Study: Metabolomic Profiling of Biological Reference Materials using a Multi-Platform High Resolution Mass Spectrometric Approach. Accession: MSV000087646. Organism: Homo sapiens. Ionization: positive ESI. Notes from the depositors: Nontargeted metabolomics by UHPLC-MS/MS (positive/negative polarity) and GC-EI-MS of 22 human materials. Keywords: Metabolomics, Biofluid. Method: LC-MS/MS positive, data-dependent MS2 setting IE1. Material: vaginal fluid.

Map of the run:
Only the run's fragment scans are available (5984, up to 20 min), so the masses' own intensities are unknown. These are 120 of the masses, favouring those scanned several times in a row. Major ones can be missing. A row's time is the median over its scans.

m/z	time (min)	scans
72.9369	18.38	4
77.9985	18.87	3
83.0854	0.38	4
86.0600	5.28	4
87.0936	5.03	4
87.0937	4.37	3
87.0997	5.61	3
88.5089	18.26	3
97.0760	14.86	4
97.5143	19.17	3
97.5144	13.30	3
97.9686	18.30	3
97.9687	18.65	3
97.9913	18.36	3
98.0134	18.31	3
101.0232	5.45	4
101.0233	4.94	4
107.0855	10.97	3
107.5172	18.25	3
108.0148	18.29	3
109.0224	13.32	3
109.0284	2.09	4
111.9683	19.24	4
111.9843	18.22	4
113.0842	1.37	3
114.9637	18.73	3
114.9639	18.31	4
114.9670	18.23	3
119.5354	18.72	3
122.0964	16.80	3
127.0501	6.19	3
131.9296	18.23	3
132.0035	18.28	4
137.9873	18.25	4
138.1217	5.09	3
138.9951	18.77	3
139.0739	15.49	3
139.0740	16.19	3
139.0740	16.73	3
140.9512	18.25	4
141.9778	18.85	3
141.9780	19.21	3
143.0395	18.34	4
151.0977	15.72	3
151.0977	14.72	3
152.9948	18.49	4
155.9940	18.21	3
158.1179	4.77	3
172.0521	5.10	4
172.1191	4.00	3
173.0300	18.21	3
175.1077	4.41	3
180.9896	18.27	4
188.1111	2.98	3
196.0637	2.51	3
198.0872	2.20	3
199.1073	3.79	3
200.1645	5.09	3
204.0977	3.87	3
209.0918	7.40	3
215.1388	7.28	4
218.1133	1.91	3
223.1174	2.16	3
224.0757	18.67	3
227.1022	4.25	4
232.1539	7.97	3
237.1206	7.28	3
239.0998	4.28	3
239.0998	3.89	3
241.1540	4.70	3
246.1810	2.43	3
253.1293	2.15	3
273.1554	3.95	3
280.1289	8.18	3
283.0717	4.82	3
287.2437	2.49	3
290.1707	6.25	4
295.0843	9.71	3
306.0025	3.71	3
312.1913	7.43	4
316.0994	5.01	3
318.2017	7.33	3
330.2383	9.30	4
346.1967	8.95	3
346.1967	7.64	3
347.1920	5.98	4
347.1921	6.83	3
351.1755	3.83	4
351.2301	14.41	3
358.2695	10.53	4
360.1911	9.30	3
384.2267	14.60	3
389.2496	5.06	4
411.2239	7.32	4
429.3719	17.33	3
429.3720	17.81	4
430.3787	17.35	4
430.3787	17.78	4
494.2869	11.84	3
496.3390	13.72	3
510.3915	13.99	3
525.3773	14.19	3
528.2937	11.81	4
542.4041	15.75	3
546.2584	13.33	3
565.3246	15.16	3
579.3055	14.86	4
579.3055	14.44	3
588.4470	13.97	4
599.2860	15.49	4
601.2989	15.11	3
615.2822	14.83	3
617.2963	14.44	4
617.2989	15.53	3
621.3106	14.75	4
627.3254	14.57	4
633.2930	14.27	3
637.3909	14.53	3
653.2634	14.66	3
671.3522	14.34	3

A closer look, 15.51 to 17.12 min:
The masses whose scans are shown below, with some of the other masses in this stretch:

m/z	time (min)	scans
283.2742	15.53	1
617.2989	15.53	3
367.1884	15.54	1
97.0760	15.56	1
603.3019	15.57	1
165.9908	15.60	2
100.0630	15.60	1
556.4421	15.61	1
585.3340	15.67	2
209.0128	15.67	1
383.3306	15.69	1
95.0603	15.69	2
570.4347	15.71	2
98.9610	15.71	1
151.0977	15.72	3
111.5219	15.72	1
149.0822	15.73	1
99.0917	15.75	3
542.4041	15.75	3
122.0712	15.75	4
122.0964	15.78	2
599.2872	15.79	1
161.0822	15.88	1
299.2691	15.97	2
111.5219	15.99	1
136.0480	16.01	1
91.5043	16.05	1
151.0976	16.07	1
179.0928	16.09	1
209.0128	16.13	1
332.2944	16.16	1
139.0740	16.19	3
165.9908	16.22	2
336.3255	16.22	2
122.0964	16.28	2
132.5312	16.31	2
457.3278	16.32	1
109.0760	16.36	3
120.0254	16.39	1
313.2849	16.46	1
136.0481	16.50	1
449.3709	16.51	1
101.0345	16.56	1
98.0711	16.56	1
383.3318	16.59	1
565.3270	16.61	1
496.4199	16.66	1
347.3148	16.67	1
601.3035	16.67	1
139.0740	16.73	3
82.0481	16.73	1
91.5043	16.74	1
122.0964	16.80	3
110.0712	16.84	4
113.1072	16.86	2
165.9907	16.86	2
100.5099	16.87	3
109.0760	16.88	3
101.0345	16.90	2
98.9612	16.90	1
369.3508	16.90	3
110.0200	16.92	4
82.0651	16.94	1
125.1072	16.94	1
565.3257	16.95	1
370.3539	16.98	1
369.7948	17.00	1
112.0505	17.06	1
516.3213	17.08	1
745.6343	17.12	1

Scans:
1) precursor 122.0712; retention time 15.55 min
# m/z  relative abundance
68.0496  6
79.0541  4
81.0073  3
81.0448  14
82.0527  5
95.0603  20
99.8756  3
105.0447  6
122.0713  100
The ion is C6H8N3+.
Annotated peaks:
  122.0713: C6H8N3+ (precursor)
  105.0447: C6H5N2+ (loss of NH3)
  95.0603: C5H7N2+ (loss of HCN)
  81.0448: C4H5N2+ (loss of C2H3N)
  68.0496: C4H6N+ (loss of C2H2N2)

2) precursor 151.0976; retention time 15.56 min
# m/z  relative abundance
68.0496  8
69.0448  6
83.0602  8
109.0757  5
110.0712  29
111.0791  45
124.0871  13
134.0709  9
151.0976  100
The ion is C7H11N4+.
Annotated peaks:
  151.0976: C7H11N4+ (precursor)
  134.0709: C7H8N3+ (loss of NH3)
  124.0871: C6H10N3+ (loss of HCN)
  110.0712: C5H8N3+ (loss of C2H3N)
  109.0757: C6H9N2+ (loss of CH2N2)
  83.0602: C4H7N2+ (loss of C3H4N2)
  69.0448: C3H5N2+ (loss of C4H6N2)
  68.0496: C4H6N+ (loss of C3H5N3)

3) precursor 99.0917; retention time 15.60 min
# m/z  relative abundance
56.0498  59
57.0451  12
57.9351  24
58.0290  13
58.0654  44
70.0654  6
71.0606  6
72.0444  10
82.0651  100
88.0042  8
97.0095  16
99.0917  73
The ion is C5H11N2+.
Annotated peaks:
  99.0917: C5H11N2+ (precursor)
  82.0651: C5H8N+ (loss of NH3)
  71.0606: C3H7N2+ (loss of C2H4)
  70.0654: C4H8N+ (loss of CH3N)
  58.0654: C3H8N+ (loss of C2H3N)
  57.0451: C2H5N2+ (loss of C3H6)
  56.0498: C3H6N+ (loss of C2H5N)

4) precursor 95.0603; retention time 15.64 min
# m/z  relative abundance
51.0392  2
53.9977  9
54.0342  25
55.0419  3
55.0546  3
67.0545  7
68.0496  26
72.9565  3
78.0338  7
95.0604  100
The ion is C5H7N2+.
Annotated peaks:
  95.0604: C5H7N2+ (precursor)
  78.0338: C5H4N+ (loss of NH3)
  68.0496: C4H6N+ (loss of HCN)
  55.0546: C4H7+ (loss of CN2)
  54.0342: C3H4N+ (loss of C2H3N)

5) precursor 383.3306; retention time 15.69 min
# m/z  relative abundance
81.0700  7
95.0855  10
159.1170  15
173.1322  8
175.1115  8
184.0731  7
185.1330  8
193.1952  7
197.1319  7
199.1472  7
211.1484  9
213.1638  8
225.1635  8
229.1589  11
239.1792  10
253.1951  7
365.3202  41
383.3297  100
The ion is C27H43O+. Class: Steroids and steroid derivatives.
Structure candidates, most likely first:
  CC(C)CCCC(C)C1CCC2C3=CC=C4CC(O)CCC4(C)C3=CCC21C as [M+H]+ 0.07
  cholestan-6-oxo-3,5-diol (LMST01010126), CC(C)CCCC(C)C1CCC2C3CC(=O)C4(O)CC(O)CCC4(C)C3CCC12C as [M+H-2H2O]+ 0.05
  7alpha,12alpha-dihydroxy-5beta-cholestan-3-one, CC(C)CCCC(C)C1CCC2C3C(O)CC4CC(=O)CCC4(C)C3CC(O)C12C as [M+H-2H2O]+ 0.03
  none of these 0.85
Annotated peaks:
  383.3297: C27H43O+ (precursor)
  365.3202: C27H41+ (loss of H2O)
  253.1951: C19H25+
  239.1792: C18H23+
  229.1589: C16H21O+
  225.1635: C17H21+
  213.1638: C16H21+
  211.1484: C16H19+
  199.1472: C15H19+
  197.1319: C15H17+
  193.1952: C14H25+
  185.1330: C14H17+
  175.1115: C12H15O+
  173.1322: C13H17+
  159.1170: C12H15+
  95.0855: C7H11+
  81.0700: C6H9+

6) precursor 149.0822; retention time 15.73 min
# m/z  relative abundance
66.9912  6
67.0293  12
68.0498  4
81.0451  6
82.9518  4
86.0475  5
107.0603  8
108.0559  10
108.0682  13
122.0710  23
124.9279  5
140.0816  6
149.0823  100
The ion is C7H9N4+.
Annotated peaks:
  149.0823: C7H9N4+ (precursor)
  122.0710: C6H8N3+ (loss of HCN)
  108.0682: C6H8N2+•
  108.0559: C5H6N3+ (loss of C2H3N)
  107.0603: C6H7N2+ (loss of CH2N2)
  81.0451: C4H5N2+ (loss of C3H4N2)
  68.0498: C4H6N+ (loss of C3H3N3)
  67.0293: C3H3N2+ (loss of C4H6N2)

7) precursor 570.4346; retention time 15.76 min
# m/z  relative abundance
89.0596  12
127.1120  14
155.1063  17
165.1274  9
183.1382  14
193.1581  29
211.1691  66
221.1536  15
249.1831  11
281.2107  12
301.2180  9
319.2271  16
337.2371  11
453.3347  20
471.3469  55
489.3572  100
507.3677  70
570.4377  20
C32H60NO7+; most likely C32H56O7 as [M+NH4]+. No structure assigned.
Annotated peaks:
  570.4377: C32H60NO7+ (precursor)
  507.3677: C30H51O6+
  489.3572: C30H49O5+
  471.3469: C30H47O4+
  453.3347: C30H45O3+
  337.2371: C20H33O4+
  281.2107: C17H29O3+
  221.1536: C14H21O2+
  211.1691: C13H23O2+
  193.1581: C13H21O+
  183.1382: C11H19O2+
  165.1274: C11H17O+
  155.1063: C9H15O2+
  127.1120: C8H15O+

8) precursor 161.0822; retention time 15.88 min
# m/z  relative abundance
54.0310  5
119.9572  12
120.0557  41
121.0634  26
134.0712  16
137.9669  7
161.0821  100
The ion is C8H9N4+.
Annotated peaks:
  161.0821: C8H9N4+ (precursor)
  134.0712: C7H8N3+ (loss of HCN)
  121.0634: C6H7N3+•
  120.0557: C6H6N3+ (loss of C2H3N)

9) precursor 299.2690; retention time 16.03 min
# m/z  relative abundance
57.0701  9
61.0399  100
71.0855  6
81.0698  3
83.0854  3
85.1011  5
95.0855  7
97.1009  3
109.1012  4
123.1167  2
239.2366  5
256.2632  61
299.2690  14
C17H35N2O2+; most likely C17H34N2O2 as [M+H]+. No structure assigned.
Structure candidates for C17H34N2O2 [M+H]+, most likely first:
  N-carbamoylhexadecanamide, CCCCCCCCCCCCCCCC(=O)NC(N)=O 0.27
  none of these 0.73
Annotated peaks:
  299.2690: C17H35N2O2+ (precursor)
  256.2632: C16H34NO+ (loss of HNCO)
  239.2366: C16H31O+ (loss of CH4N2O)
  109.1012: C8H13+
  95.0855: C7H11+
  85.1011: C6H13+
  71.0855: C5H11+
  57.0701: C4H9+

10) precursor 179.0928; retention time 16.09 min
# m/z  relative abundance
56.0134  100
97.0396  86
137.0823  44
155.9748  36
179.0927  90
Ion formula probably C8H11N4O+.
Annotated peaks:
  179.0927: C8H11N4O+ (precursor)
  137.0823: C6H9N4+ (loss of C2H2O)
  97.0396: C4H5N2O+ (loss of C4H6N2)
  56.0134: C2H2NO+

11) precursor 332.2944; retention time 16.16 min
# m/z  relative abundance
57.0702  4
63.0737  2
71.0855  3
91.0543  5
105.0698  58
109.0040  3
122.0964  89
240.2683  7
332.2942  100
C22H38NO+; most likely C22H37NO as [M+H]+. No structure assigned. Class: Fatty Acyls.
Annotated peaks:
  332.2942: C22H38NO+ (precursor)
  240.2683: C16H34N+ (loss of C6H4O)
  122.0964: C8H12N+
  105.0698: C8H9+
  91.0543: C7H7+
  57.0702: C4H9+

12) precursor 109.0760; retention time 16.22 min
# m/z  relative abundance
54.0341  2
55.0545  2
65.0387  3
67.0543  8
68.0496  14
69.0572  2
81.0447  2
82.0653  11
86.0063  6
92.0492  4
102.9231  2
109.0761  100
The ion is C6H9N2+.
Annotated peaks:
  109.0761: C6H9N2+ (precursor)
  92.0492: C6H6N+ (loss of NH3)
  82.0653: C5H8N+ (loss of HCN)
  81.0447: C4H5N2+ (loss of C2H4)
  68.0496: C4H6N+ (loss of C2H3N)
  67.0543: C5H7+ (loss of CH2N2)
  65.0387: C5H5+ (loss of CH4N2)
  55.0545: C4H7+ (loss of C2H2N2)
  54.0341: C3H4N+ (loss of C3H5N)

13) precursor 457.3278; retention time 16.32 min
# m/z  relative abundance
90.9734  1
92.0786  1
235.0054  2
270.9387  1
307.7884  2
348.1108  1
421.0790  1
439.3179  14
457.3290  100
Losses from the precursor: H2O to 439.3179. Tentative formulas, best first: C24H45N2O6+ 0.35. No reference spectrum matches.

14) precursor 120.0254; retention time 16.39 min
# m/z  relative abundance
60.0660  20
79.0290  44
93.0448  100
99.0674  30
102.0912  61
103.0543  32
Formula: undetermined. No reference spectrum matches.

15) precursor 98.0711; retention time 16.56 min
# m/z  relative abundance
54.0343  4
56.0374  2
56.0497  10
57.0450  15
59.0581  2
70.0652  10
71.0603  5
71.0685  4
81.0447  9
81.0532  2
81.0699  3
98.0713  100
The ion is C4H8N3+.
Annotated peaks:
  98.0713: C4H8N3+ (precursor)
  81.0447: C4H5N2+ (loss of NH3)
  71.0603: C3H7N2+ (loss of HCN)
  57.0450: C2H5N2+ (loss of C2H3N)
  56.0497: C3H6N+ (loss of CH2N2)
  54.0343: C3H4N+ (loss of CH4N2)

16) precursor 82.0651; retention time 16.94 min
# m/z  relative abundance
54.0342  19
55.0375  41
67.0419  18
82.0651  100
C5H8N+; most likely C5H7N as [M+H]+. No structure assigned.

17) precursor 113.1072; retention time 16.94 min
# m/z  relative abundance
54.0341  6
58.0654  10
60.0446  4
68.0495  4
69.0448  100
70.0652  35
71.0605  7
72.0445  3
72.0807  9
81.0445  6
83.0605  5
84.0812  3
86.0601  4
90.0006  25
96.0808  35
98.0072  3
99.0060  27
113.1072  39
C6H13N2+; most likely C6H12N2 as [M+H]+. No structure assigned.
Annotated peaks:
  113.1072: C6H13N2+ (precursor)
  96.0808: C6H10N+ (loss of NH3)
  83.0605: C4H7N2+ (loss of C2H6)
  72.0807: C4H10N+ (loss of C2H3N)
  71.0605: C3H7N2+ (loss of C3H6)
  70.0652: C4H8N+ (loss of C2H5N)
  69.0448: C3H5N2+ (loss of C3H8)
  58.0654: C3H8N+ (loss of C3H5N)
  54.0341: C3H4N+ (loss of C3H9N)

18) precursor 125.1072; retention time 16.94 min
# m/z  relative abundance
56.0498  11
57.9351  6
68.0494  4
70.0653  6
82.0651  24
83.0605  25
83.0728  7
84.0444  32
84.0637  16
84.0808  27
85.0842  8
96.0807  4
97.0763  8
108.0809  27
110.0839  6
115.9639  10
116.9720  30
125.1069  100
Ion formula probably C7H13N2+.
Annotated peaks:
  125.1069: C7H13N2+ (precursor)
  108.0809: C7H10N+ (loss of NH3)
  97.0763: C5H9N2+ (loss of C2H4)
  96.0807: C6H10N+ (loss of CH3N)
  84.0808: C5H10N+ (loss of C2H3N)
  83.0605: C4H7N2+ (loss of C3H6)
  82.0651: C5H8N+ (loss of C2H5N)
  70.0653: C4H8N+ (loss of C3H5N)
  68.0494: C4H6N+ (loss of C3H7N)
  56.0498: C3H6N+ (loss of C4H7N)

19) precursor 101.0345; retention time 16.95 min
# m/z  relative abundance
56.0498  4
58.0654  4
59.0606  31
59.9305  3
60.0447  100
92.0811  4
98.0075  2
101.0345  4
Ion formula probably C3H5N2O2+. Much of the strong signal is not assigned to this ion.

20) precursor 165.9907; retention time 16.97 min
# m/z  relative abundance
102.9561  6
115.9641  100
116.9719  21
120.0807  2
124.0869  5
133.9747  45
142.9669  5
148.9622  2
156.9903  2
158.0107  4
Reads as inorganic or metal-containing ion.

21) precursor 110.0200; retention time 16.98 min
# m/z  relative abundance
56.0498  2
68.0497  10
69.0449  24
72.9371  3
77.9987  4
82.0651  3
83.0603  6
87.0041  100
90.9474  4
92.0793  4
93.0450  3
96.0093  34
Reads as inorganic or metal-containing ion. This scan alone may not settle the call.

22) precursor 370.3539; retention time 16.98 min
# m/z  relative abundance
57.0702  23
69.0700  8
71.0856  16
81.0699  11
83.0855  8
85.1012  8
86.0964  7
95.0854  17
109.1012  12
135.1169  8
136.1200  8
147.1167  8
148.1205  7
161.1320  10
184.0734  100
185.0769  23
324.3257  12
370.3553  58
By mass alone: 161.1320 C12H17+, 147.1167 C11H15+, 135.1169 C10H15+, 109.1012 C8H13+, 95.0854 C7H11+, 86.0964 C5H12N+, 85.1012 C6H13+, 83.0855 C6H11+, 81.0699 C6H9+, 71.0856 C5H11+, 69.0700 C5H9+, 57.0702 C4H9+. Formula: undetermined. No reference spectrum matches.

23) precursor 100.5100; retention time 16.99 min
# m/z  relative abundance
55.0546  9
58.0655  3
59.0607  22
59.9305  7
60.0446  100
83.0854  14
Formula: undetermined. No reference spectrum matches.

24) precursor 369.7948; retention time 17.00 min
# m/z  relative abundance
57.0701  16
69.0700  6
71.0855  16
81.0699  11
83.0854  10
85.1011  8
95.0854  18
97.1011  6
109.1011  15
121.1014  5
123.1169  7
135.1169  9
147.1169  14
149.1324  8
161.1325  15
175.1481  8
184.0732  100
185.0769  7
By mass alone: 161.1325 C12H17+, 149.1324 C11H17+, 147.1169 C11H15+, 135.1169 C10H15+, 123.1169 C9H15+, 121.1014 C9H13+, 109.1011 C8H13+, 97.1011 C7H13+, 95.0854 C7H11+, 85.1011 C6H13+, 83.0854 C6H11+, 81.0699 C6H9+, 71.0855 C5H11+, 69.0700 C5H9+, 57.0701 C4H9+. Formula: undetermined. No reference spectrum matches.

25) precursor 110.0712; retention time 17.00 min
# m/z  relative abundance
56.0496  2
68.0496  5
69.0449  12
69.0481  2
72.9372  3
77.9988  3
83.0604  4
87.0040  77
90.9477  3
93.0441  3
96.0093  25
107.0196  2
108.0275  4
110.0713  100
C5H8N3+; most likely C5H7N3 as [M+H]+. No structure assigned.

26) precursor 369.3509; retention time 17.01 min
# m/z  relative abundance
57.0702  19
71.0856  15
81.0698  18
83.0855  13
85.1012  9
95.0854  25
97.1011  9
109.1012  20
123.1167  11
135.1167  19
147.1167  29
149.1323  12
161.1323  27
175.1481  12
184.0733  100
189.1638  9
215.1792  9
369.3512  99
By mass alone: 161.1323 C12H17+, 149.1323 C11H17+, 147.1167 C11H15+, 135.1167 C10H15+, 123.1167 C9H15+, 109.1012 C8H13+, 97.1011 C7H13+, 95.0854 C7H11+, 85.1012 C6H13+, 83.0855 C6H11+, 81.0698 C6H9+, 71.0856 C5H11+, 57.0702 C4H9+. Formula: undetermined. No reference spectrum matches.

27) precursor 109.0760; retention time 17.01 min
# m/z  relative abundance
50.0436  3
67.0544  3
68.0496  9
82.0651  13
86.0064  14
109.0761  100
The ion is C6H9N2+. Class: Diazines.
Annotated peaks:
  109.0761: C6H9N2+ (precursor)
  82.0651: C5H8N+ (loss of HCN)
  68.0496: C4H6N+ (loss of C2H3N)
  67.0544: C5H7+ (loss of CH2N2)

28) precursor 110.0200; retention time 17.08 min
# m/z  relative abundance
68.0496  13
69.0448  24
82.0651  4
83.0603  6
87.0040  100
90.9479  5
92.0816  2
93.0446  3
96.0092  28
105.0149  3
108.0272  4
Reads as inorganic or metal-containing ion. This scan alone may not settle the call.

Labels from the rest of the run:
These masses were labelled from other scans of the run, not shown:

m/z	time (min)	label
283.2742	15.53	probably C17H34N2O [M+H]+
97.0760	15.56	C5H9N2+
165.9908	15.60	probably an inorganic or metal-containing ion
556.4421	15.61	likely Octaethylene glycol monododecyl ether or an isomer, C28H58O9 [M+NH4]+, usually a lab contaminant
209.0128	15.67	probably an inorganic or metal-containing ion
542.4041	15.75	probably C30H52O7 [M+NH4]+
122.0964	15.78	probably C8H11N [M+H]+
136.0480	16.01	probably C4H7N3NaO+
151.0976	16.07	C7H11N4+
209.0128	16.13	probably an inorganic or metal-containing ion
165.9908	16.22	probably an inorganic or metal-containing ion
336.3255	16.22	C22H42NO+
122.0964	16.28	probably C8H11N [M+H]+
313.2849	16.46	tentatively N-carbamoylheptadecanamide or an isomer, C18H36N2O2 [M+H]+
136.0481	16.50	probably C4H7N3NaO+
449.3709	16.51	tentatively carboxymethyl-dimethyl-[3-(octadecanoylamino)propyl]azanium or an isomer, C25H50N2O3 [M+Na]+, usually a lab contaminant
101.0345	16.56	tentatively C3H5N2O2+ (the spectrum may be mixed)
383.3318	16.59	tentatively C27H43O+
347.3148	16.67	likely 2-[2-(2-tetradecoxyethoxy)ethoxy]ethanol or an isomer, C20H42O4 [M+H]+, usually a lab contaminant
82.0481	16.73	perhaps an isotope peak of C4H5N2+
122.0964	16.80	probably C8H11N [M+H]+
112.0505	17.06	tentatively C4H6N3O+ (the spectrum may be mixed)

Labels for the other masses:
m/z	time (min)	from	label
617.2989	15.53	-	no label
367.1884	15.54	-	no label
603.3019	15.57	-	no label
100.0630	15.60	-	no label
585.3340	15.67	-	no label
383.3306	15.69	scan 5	C27H43O+
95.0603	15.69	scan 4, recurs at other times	C5H7N2+ (perhaps background, or a peak's tail)
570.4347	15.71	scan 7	probably C32H56O7 [M+NH4]+
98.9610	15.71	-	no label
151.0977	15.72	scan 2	C7H11N4+
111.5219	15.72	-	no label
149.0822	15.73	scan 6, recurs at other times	C7H9N4+ (perhaps background, or a peak's tail)
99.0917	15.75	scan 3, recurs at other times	C5H11N2+ (perhaps background, or a peak's tail)
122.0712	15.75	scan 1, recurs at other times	C6H8N3+ (perhaps background, or a peak's tail)
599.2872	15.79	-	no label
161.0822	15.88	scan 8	C8H9N4+
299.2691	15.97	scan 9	probably C17H34N2O2 [M+H]+
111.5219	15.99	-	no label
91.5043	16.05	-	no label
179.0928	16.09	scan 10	tentatively C8H11N4O+
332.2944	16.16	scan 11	probably C22H37NO [M+H]+
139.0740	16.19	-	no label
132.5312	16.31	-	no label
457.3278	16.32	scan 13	no label
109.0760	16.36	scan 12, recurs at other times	C6H9N2+ (perhaps background, or a peak's tail)
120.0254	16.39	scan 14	no label
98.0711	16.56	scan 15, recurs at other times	C4H8N3+ (perhaps background, or a peak's tail)
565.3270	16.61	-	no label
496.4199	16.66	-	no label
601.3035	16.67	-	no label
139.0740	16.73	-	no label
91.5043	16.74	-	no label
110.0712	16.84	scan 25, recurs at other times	probably C5H7N3 [M+H]+ (perhaps background, or a peak's tail)
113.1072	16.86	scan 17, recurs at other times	probably C6H12N2 [M+H]+ (perhaps background, or a peak's tail)
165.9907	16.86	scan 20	probably an inorganic or metal-containing ion
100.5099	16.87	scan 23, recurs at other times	no label (perhaps background, or a peak's tail)
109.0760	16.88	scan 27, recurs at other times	C6H9N2+ (perhaps background, or a peak's tail)
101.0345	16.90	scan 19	tentatively C3H5N2O2+ (the spectrum may be mixed)
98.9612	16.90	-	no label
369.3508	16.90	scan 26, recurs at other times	no label (perhaps background, or a peak's tail)
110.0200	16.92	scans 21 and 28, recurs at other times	probably an inorganic or metal-containing ion (perhaps background, or a peak's tail)
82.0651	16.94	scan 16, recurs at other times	probably C5H7N [M+H]+ (perhaps background, or a peak's tail)
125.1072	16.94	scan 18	tentatively C7H13N2+
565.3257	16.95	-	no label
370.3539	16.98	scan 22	no label
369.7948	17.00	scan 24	no label
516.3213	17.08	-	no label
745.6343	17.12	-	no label